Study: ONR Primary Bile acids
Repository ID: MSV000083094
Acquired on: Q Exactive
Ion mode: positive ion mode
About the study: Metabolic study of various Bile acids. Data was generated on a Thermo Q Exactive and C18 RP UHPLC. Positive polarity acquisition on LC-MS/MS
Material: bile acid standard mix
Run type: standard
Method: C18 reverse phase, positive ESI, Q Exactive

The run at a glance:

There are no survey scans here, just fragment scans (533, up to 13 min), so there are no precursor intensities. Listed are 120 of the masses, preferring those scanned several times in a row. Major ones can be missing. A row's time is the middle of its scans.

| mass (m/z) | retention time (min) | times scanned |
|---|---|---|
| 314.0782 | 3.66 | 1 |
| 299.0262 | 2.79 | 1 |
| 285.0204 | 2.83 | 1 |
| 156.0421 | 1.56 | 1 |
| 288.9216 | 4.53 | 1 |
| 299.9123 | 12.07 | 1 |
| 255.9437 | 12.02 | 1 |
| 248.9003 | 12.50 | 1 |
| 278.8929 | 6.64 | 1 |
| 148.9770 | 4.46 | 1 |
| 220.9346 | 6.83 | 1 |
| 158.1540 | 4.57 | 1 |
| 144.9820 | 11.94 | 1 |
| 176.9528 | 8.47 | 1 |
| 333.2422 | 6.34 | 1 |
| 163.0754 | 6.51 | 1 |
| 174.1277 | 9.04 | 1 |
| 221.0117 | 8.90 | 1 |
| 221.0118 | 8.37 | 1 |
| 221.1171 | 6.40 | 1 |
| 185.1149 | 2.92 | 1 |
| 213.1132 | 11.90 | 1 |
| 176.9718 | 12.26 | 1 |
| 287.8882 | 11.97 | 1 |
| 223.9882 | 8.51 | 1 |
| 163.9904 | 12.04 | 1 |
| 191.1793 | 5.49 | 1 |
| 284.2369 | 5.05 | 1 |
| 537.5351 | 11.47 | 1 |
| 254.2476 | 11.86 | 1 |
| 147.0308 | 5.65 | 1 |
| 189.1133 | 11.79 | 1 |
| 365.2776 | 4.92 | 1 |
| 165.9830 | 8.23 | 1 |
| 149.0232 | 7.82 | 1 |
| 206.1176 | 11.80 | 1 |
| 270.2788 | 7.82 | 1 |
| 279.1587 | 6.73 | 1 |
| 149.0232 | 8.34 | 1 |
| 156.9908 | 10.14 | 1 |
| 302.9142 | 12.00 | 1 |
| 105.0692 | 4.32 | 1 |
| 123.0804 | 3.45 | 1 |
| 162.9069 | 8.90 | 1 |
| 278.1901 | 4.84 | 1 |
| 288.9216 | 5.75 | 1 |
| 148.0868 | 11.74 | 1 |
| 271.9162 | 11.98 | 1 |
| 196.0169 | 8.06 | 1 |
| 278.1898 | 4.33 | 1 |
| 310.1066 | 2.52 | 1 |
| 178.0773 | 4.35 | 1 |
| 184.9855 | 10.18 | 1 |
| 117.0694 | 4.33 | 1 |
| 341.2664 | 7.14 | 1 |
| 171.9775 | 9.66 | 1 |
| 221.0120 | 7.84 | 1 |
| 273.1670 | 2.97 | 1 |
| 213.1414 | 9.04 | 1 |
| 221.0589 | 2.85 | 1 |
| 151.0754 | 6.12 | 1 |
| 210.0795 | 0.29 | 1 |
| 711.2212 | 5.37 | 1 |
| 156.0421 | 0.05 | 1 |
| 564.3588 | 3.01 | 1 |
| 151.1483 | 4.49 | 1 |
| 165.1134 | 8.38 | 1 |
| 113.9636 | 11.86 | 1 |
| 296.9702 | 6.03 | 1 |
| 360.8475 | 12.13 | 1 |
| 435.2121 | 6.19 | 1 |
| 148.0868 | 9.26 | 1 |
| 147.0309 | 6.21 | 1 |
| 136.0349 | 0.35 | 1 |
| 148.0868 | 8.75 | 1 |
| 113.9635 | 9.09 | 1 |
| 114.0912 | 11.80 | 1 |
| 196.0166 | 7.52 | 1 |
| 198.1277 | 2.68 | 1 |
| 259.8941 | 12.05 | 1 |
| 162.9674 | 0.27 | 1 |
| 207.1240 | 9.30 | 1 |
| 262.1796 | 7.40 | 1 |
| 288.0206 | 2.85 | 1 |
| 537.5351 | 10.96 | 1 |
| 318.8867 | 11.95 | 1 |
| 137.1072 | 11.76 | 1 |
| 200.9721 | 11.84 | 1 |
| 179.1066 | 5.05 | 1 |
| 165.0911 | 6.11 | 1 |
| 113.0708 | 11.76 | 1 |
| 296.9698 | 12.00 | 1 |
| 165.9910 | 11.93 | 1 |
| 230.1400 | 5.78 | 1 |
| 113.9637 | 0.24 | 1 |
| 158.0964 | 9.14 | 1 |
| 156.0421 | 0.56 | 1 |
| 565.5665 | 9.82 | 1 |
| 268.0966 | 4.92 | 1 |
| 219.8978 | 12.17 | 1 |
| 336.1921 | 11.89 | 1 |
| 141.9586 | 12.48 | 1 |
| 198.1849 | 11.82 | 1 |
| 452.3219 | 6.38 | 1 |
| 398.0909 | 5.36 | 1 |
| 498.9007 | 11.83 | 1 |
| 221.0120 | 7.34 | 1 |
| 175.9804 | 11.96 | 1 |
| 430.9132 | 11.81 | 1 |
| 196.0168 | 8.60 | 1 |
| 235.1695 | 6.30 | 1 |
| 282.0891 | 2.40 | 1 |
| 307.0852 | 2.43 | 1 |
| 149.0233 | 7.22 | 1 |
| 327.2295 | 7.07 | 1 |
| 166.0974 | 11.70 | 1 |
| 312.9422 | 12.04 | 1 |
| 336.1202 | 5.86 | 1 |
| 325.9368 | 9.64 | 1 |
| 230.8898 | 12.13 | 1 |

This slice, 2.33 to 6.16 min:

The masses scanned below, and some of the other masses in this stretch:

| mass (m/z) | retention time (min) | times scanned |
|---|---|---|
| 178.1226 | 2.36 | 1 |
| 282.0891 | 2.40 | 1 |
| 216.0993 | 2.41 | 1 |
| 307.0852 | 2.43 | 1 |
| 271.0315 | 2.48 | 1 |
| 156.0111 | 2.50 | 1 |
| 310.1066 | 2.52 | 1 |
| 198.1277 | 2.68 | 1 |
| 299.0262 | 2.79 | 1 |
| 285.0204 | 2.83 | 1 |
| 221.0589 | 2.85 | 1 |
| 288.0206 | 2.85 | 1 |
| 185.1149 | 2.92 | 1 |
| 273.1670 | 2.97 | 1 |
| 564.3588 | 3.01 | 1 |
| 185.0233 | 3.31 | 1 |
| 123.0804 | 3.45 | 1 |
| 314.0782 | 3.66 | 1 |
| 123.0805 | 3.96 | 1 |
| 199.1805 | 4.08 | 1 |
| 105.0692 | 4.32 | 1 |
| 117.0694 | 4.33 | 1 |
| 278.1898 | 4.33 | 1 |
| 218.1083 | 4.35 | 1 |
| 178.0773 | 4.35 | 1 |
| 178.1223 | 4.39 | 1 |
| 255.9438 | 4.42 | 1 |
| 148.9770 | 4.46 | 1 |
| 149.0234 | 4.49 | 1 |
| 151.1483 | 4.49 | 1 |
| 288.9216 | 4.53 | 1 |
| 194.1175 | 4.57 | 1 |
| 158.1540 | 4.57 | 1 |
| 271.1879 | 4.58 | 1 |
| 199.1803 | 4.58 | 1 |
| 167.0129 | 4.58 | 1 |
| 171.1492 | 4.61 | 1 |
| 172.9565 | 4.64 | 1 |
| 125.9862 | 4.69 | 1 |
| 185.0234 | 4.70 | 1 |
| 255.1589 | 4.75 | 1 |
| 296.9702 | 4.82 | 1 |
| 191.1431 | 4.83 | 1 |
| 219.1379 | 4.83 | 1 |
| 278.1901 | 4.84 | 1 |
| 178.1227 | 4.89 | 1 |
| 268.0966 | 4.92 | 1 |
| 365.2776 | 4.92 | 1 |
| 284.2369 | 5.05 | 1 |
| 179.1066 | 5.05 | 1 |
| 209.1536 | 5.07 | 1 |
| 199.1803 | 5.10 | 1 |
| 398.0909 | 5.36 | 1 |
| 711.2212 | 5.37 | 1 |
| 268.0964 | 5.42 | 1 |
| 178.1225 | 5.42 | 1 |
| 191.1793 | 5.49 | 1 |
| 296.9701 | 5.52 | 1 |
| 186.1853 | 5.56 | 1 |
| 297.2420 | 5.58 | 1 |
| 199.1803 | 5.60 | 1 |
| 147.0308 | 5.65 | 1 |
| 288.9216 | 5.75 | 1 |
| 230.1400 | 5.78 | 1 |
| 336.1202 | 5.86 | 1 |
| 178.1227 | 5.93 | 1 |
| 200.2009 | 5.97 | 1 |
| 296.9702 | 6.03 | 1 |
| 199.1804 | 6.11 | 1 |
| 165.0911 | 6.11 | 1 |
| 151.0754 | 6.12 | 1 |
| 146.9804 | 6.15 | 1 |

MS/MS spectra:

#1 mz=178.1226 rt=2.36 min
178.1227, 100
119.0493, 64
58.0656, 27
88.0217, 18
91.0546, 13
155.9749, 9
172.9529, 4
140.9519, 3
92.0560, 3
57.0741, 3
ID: Composition C11H16NO+; not identified further.
Fragment ions: 58.0656 = C3H8N+ (loss of C8H8O); 91.0546 = C7H7+ (loss of C4H9NO); 119.0493 = C8H7O+ (loss of C3H9N); 178.1227 = precursor
Possible structures for C11H16NO [M]+ (probability): (3-formylphenyl)methyl-trimethylazanium, C[N+](C)(C)Cc1cccc(C=O)c1: 0.34; (2-formylphenyl)methyl-trimethylazanium, C[N+](C)(C)Cc1ccccc1C=O: 0.27; trimethyl(phenacyl)azanium, C[N+](C)(C)CC(=O)c1ccccc1: 0.16; (4-formylphenyl)methyl-trimethylazanium, C[N+](C)(C)Cc1ccc(C=O)cc1: 0.04; none of these: 0.19

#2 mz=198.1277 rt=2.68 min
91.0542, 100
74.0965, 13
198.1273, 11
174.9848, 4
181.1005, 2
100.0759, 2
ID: Composition C14H16N+; not identified further. Likely class: Benzene and substituted derivatives.
Fragment ions: 91.0542 = C7H7+ (loss of C7H9N); 198.1273 = precursor

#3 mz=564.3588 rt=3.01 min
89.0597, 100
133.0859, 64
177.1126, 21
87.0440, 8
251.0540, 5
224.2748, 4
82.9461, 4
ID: Best structure, with high confidence: dodecaethylene glycol, OCCOCCOCCOCCOCCOCCOCCOCCOCCOCCOCCOCCO (C24H50O13, [M+NH4]+). Likely class: Organooxygen compounds.
Fragment ions: 87.0440 = C4H7O2+; 89.0597 = C4H9O2+ (piece *CCOCCO); 133.0859 = C6H13O3+ (piece *CCOCCOCCO); 177.1126 = C8H17O4+ (piece *CCOCCOCCOCCO)
Possible structures for C24H50O13 [M+NH4]+ (probability): dodecaethylene glycol, OCCOCCOCCOCCOCCOCCOCCOCCOCCOCCOCCOCCO: 0.96; none of these: 0.04

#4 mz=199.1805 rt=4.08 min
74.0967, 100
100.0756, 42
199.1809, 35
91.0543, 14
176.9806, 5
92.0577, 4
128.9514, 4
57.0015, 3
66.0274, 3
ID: C11H23N2O+; most likely C11H22N2O as [M+H]+. No structure assigned. Likely class: Organic carbonic acids and derivatives.
Fragment ions: 74.0967 = C4H12N+ (loss of C7H11NO); 91.0543 = C7H7+; 100.0756 = C5H10NO+ (loss of C6H13N); 199.1809 = precursor
Possible structures for C11H22N2O [M+H]+ (probability): 3-cyclohexyl-1,1-diethylurea, CCN(CC)C(=O)NC1CCCCC1: 0.21; none of these: 0.79

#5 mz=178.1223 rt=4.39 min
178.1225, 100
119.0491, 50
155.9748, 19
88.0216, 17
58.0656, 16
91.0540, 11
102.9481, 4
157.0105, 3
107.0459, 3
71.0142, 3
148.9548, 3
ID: Composition C11H16NO+; not identified further.
Fragment ions: 58.0656 = C3H8N+ (loss of C8H8O); 91.0540 = C7H7+ (loss of C4H9NO); 119.0491 = C8H7O+ (loss of C3H9N); 178.1225 = precursor
Possible structures for C11H16NO [M]+ (probability): trimethyl(phenacyl)azanium, C[N+](C)(C)CC(=O)c1ccccc1: 0.23; (3-formylphenyl)methyl-trimethylazanium, C[N+](C)(C)Cc1cccc(C=O)c1: 0.18; (2-formylphenyl)methyl-trimethylazanium, C[N+](C)(C)Cc1ccccc1C=O: 0.17; (4-formylphenyl)methyl-trimethylazanium, C[N+](C)(C)Cc1ccc(C=O)cc1: 0.04; none of these: 0.38

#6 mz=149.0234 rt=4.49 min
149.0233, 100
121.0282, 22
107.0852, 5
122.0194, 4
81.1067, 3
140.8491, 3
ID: Composition C8H5O3+; not identified further.
Fragment ions: 121.0282 = C7H5O2+ (loss of CO); 149.0233 = precursor

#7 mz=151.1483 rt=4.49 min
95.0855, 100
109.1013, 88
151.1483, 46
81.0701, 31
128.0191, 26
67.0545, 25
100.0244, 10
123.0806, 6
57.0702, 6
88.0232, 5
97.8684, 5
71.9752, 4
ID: Composition C11H19+; not identified further.
Fragment ions: 57.0702 = C4H9+ (loss of C7H10); 67.0545 = C5H7+ (loss of C6H12); 81.0701 = C6H9+ (loss of C5H10); 95.0855 = C7H11+ (loss of C4H8); 109.1013 = C8H13+ (loss of C3H6); 151.1483 = precursor

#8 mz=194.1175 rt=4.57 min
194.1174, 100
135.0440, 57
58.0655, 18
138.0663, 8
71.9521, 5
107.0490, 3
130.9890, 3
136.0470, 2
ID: Tentatively (4-carboxyphenyl)methyl-trimethylazanium, C[N+](C)(C)Cc1ccc(C(=O)O)cc1 (C11H16NO2, [M]+).
Fragment ions: 58.0655 = C3H8N+ (loss of C8H8O2); 107.0490 = C7H7O+ (loss of C4H9NO); 135.0440 = C8H7O2+ (loss of C3H9N); 194.1174 = precursor
Possible structures for C11H16NO2 [M]+ (probability): (4-carboxyphenyl)methyl-trimethylazanium, C[N+](C)(C)Cc1ccc(C(=O)O)cc1: 0.57; (3-carboxyphenyl)methyl-trimethylazanium, C[N+](C)(C)Cc1cccc(C(=O)O)c1: 0.06; none of these: 0.37

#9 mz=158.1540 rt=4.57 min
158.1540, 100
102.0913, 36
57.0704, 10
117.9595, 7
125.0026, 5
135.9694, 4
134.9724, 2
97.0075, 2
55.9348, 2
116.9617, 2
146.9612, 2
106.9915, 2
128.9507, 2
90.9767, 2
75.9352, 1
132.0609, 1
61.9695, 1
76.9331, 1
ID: C9H20NO+; most likely C9H19NO as [M+H]+. No structure assigned. A better scan would help confirm this.
Fragment ions: 57.0704 = C4H9+ (loss of C5H11NO); 102.0913 = C5H12NO+ (loss of C4H8); 158.1540 = precursor

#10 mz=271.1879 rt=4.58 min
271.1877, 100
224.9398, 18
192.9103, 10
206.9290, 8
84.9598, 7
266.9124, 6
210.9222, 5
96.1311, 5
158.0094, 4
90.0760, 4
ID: Reads as inorganic or metal-containing ion. A better scan would help confirm this.

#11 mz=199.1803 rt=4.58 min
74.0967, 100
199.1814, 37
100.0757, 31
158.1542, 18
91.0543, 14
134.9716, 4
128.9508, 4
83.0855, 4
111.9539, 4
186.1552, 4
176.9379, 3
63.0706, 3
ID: C11H23N2O+; most likely C11H22N2O as [M+H]+. No structure assigned. Likely class: Organic carbonic acids and derivatives.
Fragment ions: 74.0967 = C4H12N+ (loss of C7H11NO); 83.0855 = C6H11+ (loss of C5H12N2O); 91.0543 = C7H7+; 100.0757 = C5H10NO+ (loss of C6H13N); 158.1542 = C9H20NO+ (loss of C2H3N); 199.1814 = precursor
Possible structures for C11H22N2O [M+H]+ (probability): 3-cyclohexyl-1,1-diethylurea, CCN(CC)C(=O)NC1CCCCC1: 0.30; none of these: 0.70

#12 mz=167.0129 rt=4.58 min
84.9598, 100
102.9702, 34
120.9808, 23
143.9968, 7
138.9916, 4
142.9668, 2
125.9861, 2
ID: Reads as inorganic or metal-containing ion.

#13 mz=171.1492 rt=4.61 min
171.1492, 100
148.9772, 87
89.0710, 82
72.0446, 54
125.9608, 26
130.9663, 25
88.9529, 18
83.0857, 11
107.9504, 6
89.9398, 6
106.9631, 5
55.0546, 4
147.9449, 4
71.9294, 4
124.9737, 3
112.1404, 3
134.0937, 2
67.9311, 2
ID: Ion formula probably C9H19N2O+.

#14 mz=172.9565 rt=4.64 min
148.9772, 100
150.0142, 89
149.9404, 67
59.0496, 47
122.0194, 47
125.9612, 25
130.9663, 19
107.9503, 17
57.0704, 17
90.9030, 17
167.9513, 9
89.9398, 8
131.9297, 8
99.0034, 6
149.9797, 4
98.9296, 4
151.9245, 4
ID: Reads as inorganic or metal-containing ion.

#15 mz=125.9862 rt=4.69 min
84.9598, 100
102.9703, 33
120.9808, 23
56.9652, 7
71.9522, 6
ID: Reads as calcium adduct ion (CaC3H4NO2+).

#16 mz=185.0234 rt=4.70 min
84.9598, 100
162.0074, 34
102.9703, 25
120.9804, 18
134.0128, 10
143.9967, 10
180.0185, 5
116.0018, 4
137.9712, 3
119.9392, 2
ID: Reads as calcium adduct ion (CaC5H9N2O3+).

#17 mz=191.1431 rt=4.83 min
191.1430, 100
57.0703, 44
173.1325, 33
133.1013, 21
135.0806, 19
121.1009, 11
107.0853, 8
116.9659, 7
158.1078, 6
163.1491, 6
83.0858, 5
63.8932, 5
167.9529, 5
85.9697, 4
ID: Composition C13H19O+; not identified further.
Fragment ions: 57.0703 = C4H9+ (loss of C9H10O); 83.0858 = C6H11+ (loss of C7H8O); 107.0853 = C8H11+ (loss of C5H8O); 121.1009 = C9H13+ (loss of C4H6O); 133.1013 = C10H13+ (loss of C3H6O); 135.0806 = C9H11O+ (loss of C4H8); 163.1491 = C12H19+ (loss of CO); 173.1325 = C13H17+ (loss of H2O); 191.1430 = precursor

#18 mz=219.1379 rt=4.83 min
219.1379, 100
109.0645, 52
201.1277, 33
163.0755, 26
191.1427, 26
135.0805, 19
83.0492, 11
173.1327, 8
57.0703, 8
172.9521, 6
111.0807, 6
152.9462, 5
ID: Composition C14H19O2+; not identified further.
Fragment ions: 57.0703 = C4H9+ (loss of C10H10O2); 83.0492 = C5H7O+ (loss of C9H12O); 109.0645 = C7H9O+ (loss of C7H10O); 111.0807 = C7H11O+ (loss of C7H8O); 135.0805 = C9H11O+ (loss of C5H8O); 163.0755 = C10H11O2+ (loss of C4H8); 173.1327 = C13H17+ (loss of CH2O2); 191.1427 = C13H19O+ (loss of CO); 201.1277 = C14H17O+ (loss of H2O); 219.1379 = precursor

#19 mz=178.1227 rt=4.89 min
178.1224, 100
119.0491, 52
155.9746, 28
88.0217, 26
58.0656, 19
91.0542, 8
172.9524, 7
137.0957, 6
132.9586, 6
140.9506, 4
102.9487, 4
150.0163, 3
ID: Composition C11H16NO+; not identified further.
Fragment ions: 58.0656 = C3H8N+ (loss of C8H8O); 91.0542 = C7H7+ (loss of C4H9NO); 119.0491 = C8H7O+ (loss of C3H9N); 137.0957 = C9H13O+ (loss of C2H3N); 178.1224 = precursor
Possible structures for C11H16NO [M]+ (probability): trimethyl(phenacyl)azanium, C[N+](C)(C)CC(=O)c1ccccc1: 0.23; (3-formylphenyl)methyl-trimethylazanium, C[N+](C)(C)Cc1cccc(C=O)c1: 0.18; (2-formylphenyl)methyl-trimethylazanium, C[N+](C)(C)Cc1ccccc1C=O: 0.17; (4-formylphenyl)methyl-trimethylazanium, C[N+](C)(C)Cc1ccc(C=O)cc1: 0.04; none of these: 0.38

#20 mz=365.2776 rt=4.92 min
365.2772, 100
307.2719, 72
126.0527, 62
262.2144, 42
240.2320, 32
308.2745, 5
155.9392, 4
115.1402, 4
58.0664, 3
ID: [M+Na]+ of C19H38N2O3: Lauramidopropyl betaine, CCCCCCCCCCCC(=O)NCCC[N+](C)(C)CC(=O)[O-], or an isomer much like it.
Fragment ions: 126.0527 = C4H9NNaO2+; 240.2320 = C15H30NO+ (loss of C4H8NNaO2); 262.2144 = C15H29NNaO+ (loss of C4H9NO2); 307.2719 = C17H36N2NaO+ (loss of C2H2O2); 365.2772 = precursor

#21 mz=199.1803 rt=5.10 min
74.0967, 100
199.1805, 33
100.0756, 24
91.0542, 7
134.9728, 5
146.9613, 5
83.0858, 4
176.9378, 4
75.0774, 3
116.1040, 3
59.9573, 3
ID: C11H23N2O+; most likely C11H22N2O as [M+H]+. No structure assigned. Likely class: Organic carbonic acids and derivatives.
Fragment ions: 74.0967 = C4H12N+ (loss of C7H11NO); 83.0858 = C6H11+ (loss of C5H12N2O); 91.0542 = C7H7+; 100.0756 = C5H10NO+ (loss of C6H13N); 199.1805 = precursor
Possible structures for C11H22N2O [M+H]+ (probability): 3-cyclohexyl-1,1-diethylurea, CCN(CC)C(=O)NC1CCCCC1: 0.20; none of these: 0.80

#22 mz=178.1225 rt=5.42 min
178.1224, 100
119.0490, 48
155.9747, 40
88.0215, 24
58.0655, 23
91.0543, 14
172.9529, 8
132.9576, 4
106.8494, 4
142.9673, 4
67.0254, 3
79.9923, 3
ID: Composition C11H16NO+; not identified further.
Fragment ions: 58.0655 = C3H8N+ (loss of C8H8O); 91.0543 = C7H7+ (loss of C4H9NO); 119.0490 = C8H7O+ (loss of C3H9N); 178.1224 = precursor
Possible structures for C11H16NO [M]+ (probability): trimethyl(phenacyl)azanium, C[N+](C)(C)CC(=O)c1ccccc1: 0.23; (3-formylphenyl)methyl-trimethylazanium, C[N+](C)(C)Cc1cccc(C=O)c1: 0.18; (2-formylphenyl)methyl-trimethylazanium, C[N+](C)(C)Cc1ccccc1C=O: 0.17; (4-formylphenyl)methyl-trimethylazanium, C[N+](C)(C)Cc1ccc(C=O)cc1: 0.04; none of these: 0.38

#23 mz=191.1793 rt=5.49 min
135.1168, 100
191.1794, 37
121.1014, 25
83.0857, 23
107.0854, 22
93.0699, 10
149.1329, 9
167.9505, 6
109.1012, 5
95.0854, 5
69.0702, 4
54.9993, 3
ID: Composition C14H23+; not identified further.
Fragment ions: 83.0857 = C6H11+ (loss of C8H12); 93.0699 = C7H9+ (loss of C7H14); 95.0854 = C7H11+ (loss of C7H12); 107.0854 = C8H11+ (loss of C6H12); 109.1012 = C8H13+ (loss of C6H10); 121.1014 = C9H13+ (loss of C5H10); 135.1168 = C10H15+ (loss of C4H8); 149.1329 = C11H17+ (loss of C3H6); 191.1794 = precursor

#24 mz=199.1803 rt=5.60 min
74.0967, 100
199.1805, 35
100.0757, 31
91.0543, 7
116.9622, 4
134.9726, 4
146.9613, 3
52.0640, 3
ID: C11H23N2O+; most likely C11H22N2O as [M+H]+. No structure assigned. Likely class: Organic carbonic acids and derivatives.
Fragment ions: 74.0967 = C4H12N+ (loss of C7H11NO); 91.0543 = C7H7+; 100.0757 = C5H10NO+ (loss of C6H13N); 199.1805 = precursor
Possible structures for C11H22N2O [M+H]+ (probability): 3-cyclohexyl-1,1-diethylurea, CCN(CC)C(=O)NC1CCCCC1: 0.20; none of these: 0.80

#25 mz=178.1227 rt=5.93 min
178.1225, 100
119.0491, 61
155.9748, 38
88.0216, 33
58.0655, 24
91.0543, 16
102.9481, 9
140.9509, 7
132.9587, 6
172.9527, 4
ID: Composition C11H16NO+; not identified further.
Fragment ions: 58.0655 = C3H8N+ (loss of C8H8O); 91.0543 = C7H7+ (loss of C4H9NO); 119.0491 = C8H7O+ (loss of C3H9N); 178.1225 = precursor
Possible structures for C11H16NO [M]+ (probability): trimethyl(phenacyl)azanium, C[N+](C)(C)CC(=O)c1ccccc1: 0.23; (3-formylphenyl)methyl-trimethylazanium, C[N+](C)(C)Cc1cccc(C=O)c1: 0.18; (2-formylphenyl)methyl-trimethylazanium, C[N+](C)(C)Cc1ccccc1C=O: 0.17; (4-formylphenyl)methyl-trimethylazanium, C[N+](C)(C)Cc1ccc(C=O)cc1: 0.04; none of these: 0.38

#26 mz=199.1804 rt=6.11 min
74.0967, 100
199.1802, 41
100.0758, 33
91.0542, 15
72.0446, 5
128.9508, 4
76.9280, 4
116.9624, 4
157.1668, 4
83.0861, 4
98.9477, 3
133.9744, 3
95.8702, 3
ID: C11H23N2O+; most likely C11H22N2O as [M+H]+. No structure assigned. Likely class: Organic carbonic acids and derivatives.
Fragment ions: 72.0446 = C3H6NO+ (loss of C8H17N); 74.0967 = C4H12N+ (loss of C7H11NO); 91.0542 = C7H7+; 100.0758 = C5H10NO+ (loss of C6H13N); 199.1802 = precursor
Possible structures for C11H22N2O [M+H]+ (probability): 3-cyclohexyl-1,1-diethylurea, CCN(CC)C(=O)NC1CCCCC1: 0.20; none of these: 0.80

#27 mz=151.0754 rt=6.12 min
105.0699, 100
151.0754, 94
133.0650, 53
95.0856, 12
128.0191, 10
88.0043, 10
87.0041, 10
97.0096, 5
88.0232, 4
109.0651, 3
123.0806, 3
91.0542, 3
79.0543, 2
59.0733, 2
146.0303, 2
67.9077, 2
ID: C9H11O2+; most likely C9H10O2 as [M+H]+. No structure assigned.
Fragment ions: 95.0856 = C7H11+ (loss of C2O2); 105.0699 = C8H9+ (loss of CH2O2); 133.0650 = C9H9O+ (loss of H2O); 151.0754 = precursor

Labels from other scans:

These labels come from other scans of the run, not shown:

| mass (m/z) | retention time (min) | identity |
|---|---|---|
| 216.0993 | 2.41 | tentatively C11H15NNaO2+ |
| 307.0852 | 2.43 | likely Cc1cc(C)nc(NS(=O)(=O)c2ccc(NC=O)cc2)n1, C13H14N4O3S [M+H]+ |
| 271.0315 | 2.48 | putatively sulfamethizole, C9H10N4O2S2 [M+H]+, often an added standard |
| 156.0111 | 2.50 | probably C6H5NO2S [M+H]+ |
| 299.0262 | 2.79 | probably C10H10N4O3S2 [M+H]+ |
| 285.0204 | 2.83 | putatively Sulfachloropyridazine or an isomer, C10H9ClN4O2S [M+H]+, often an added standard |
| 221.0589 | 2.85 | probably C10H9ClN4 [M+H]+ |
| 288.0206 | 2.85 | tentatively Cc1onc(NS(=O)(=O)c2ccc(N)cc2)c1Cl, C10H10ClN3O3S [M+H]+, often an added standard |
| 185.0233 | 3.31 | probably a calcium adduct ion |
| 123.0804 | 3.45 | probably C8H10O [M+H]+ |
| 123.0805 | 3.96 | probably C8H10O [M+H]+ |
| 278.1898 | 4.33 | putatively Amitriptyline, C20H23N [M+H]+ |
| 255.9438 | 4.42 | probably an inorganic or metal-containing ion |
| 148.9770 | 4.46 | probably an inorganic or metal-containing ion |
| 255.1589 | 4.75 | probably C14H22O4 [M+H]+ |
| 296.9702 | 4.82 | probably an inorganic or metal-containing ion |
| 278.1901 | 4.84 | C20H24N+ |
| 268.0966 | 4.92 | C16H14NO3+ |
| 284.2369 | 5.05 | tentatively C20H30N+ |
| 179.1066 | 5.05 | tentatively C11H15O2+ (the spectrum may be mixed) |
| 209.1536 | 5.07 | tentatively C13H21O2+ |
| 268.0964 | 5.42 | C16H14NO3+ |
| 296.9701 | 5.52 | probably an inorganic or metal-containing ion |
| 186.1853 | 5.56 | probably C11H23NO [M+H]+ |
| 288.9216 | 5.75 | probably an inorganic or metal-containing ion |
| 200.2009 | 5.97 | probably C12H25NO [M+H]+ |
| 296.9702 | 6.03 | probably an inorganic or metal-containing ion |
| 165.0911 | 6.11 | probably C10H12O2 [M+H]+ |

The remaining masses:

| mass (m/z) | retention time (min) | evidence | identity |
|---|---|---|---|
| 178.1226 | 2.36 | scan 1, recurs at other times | C11H16NO+ (perhaps background, or a peak's tail) |
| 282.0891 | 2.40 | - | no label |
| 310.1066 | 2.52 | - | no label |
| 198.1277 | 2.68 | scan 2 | C14H16N+ |
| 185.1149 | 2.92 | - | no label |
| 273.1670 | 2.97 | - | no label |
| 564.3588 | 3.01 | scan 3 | dodecaethylene glycol, C24H50O13 [M+NH4]+, usually a lab contaminant |
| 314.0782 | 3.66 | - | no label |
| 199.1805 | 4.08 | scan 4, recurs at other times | probably C11H22N2O [M+H]+ (perhaps background, or a peak's tail) |
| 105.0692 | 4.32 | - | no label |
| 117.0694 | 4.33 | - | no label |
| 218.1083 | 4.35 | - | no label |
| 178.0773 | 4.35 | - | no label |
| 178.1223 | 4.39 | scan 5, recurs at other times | C11H16NO+ (perhaps background, or a peak's tail) |
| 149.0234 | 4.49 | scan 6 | C8H5O3+ |
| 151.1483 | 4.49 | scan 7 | C11H19+ |
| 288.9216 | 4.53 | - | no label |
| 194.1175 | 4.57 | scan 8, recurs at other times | tentatively (4-carboxyphenyl)methyl-trimethylazanium, C11H16NO2 [M]+, usually a lab contaminant (perhaps background, or a peak's tail) |
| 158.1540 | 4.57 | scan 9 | probably C9H19NO [M+H]+ |
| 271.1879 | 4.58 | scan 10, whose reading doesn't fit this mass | no label |
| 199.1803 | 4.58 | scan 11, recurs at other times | probably C11H22N2O [M+H]+ (perhaps background, or a peak's tail) |
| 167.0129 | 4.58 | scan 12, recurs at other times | probably an inorganic or metal-containing ion (perhaps background, or a peak's tail) |
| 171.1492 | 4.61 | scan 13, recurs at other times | tentatively C9H19N2O+ (perhaps background, or a peak's tail) |
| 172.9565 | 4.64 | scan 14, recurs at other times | probably an inorganic or metal-containing ion (perhaps background, or a peak's tail) |
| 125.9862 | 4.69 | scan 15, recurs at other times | probably a calcium adduct ion (perhaps background, or a peak's tail) |
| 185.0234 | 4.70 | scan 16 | probably a calcium adduct ion |
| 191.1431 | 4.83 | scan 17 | C13H19O+ |
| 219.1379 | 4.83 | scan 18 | C14H19O2+ |
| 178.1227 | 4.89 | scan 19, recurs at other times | C11H16NO+ (perhaps background, or a peak's tail) |
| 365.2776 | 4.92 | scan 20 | Lauramidopropyl betaine or an isomer, C19H38N2O3 [M+Na]+, usually a lab contaminant |
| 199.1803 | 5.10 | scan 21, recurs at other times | probably C11H22N2O [M+H]+ (perhaps background, or a peak's tail) |
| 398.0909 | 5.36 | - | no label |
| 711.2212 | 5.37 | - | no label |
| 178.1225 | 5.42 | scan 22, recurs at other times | C11H16NO+ (perhaps background, or a peak's tail) |
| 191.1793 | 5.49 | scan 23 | C14H23+ |
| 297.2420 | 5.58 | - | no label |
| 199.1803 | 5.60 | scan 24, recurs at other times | probably C11H22N2O [M+H]+ (perhaps background, or a peak's tail) |
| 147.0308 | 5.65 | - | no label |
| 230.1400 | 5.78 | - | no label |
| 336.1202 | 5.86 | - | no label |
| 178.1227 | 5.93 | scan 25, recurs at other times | C11H16NO+ (perhaps background, or a peak's tail) |
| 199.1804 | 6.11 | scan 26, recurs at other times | probably C11H22N2O [M+H]+ (perhaps background, or a peak's tail) |
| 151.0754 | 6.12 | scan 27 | probably C9H10O2 [M+H]+ |
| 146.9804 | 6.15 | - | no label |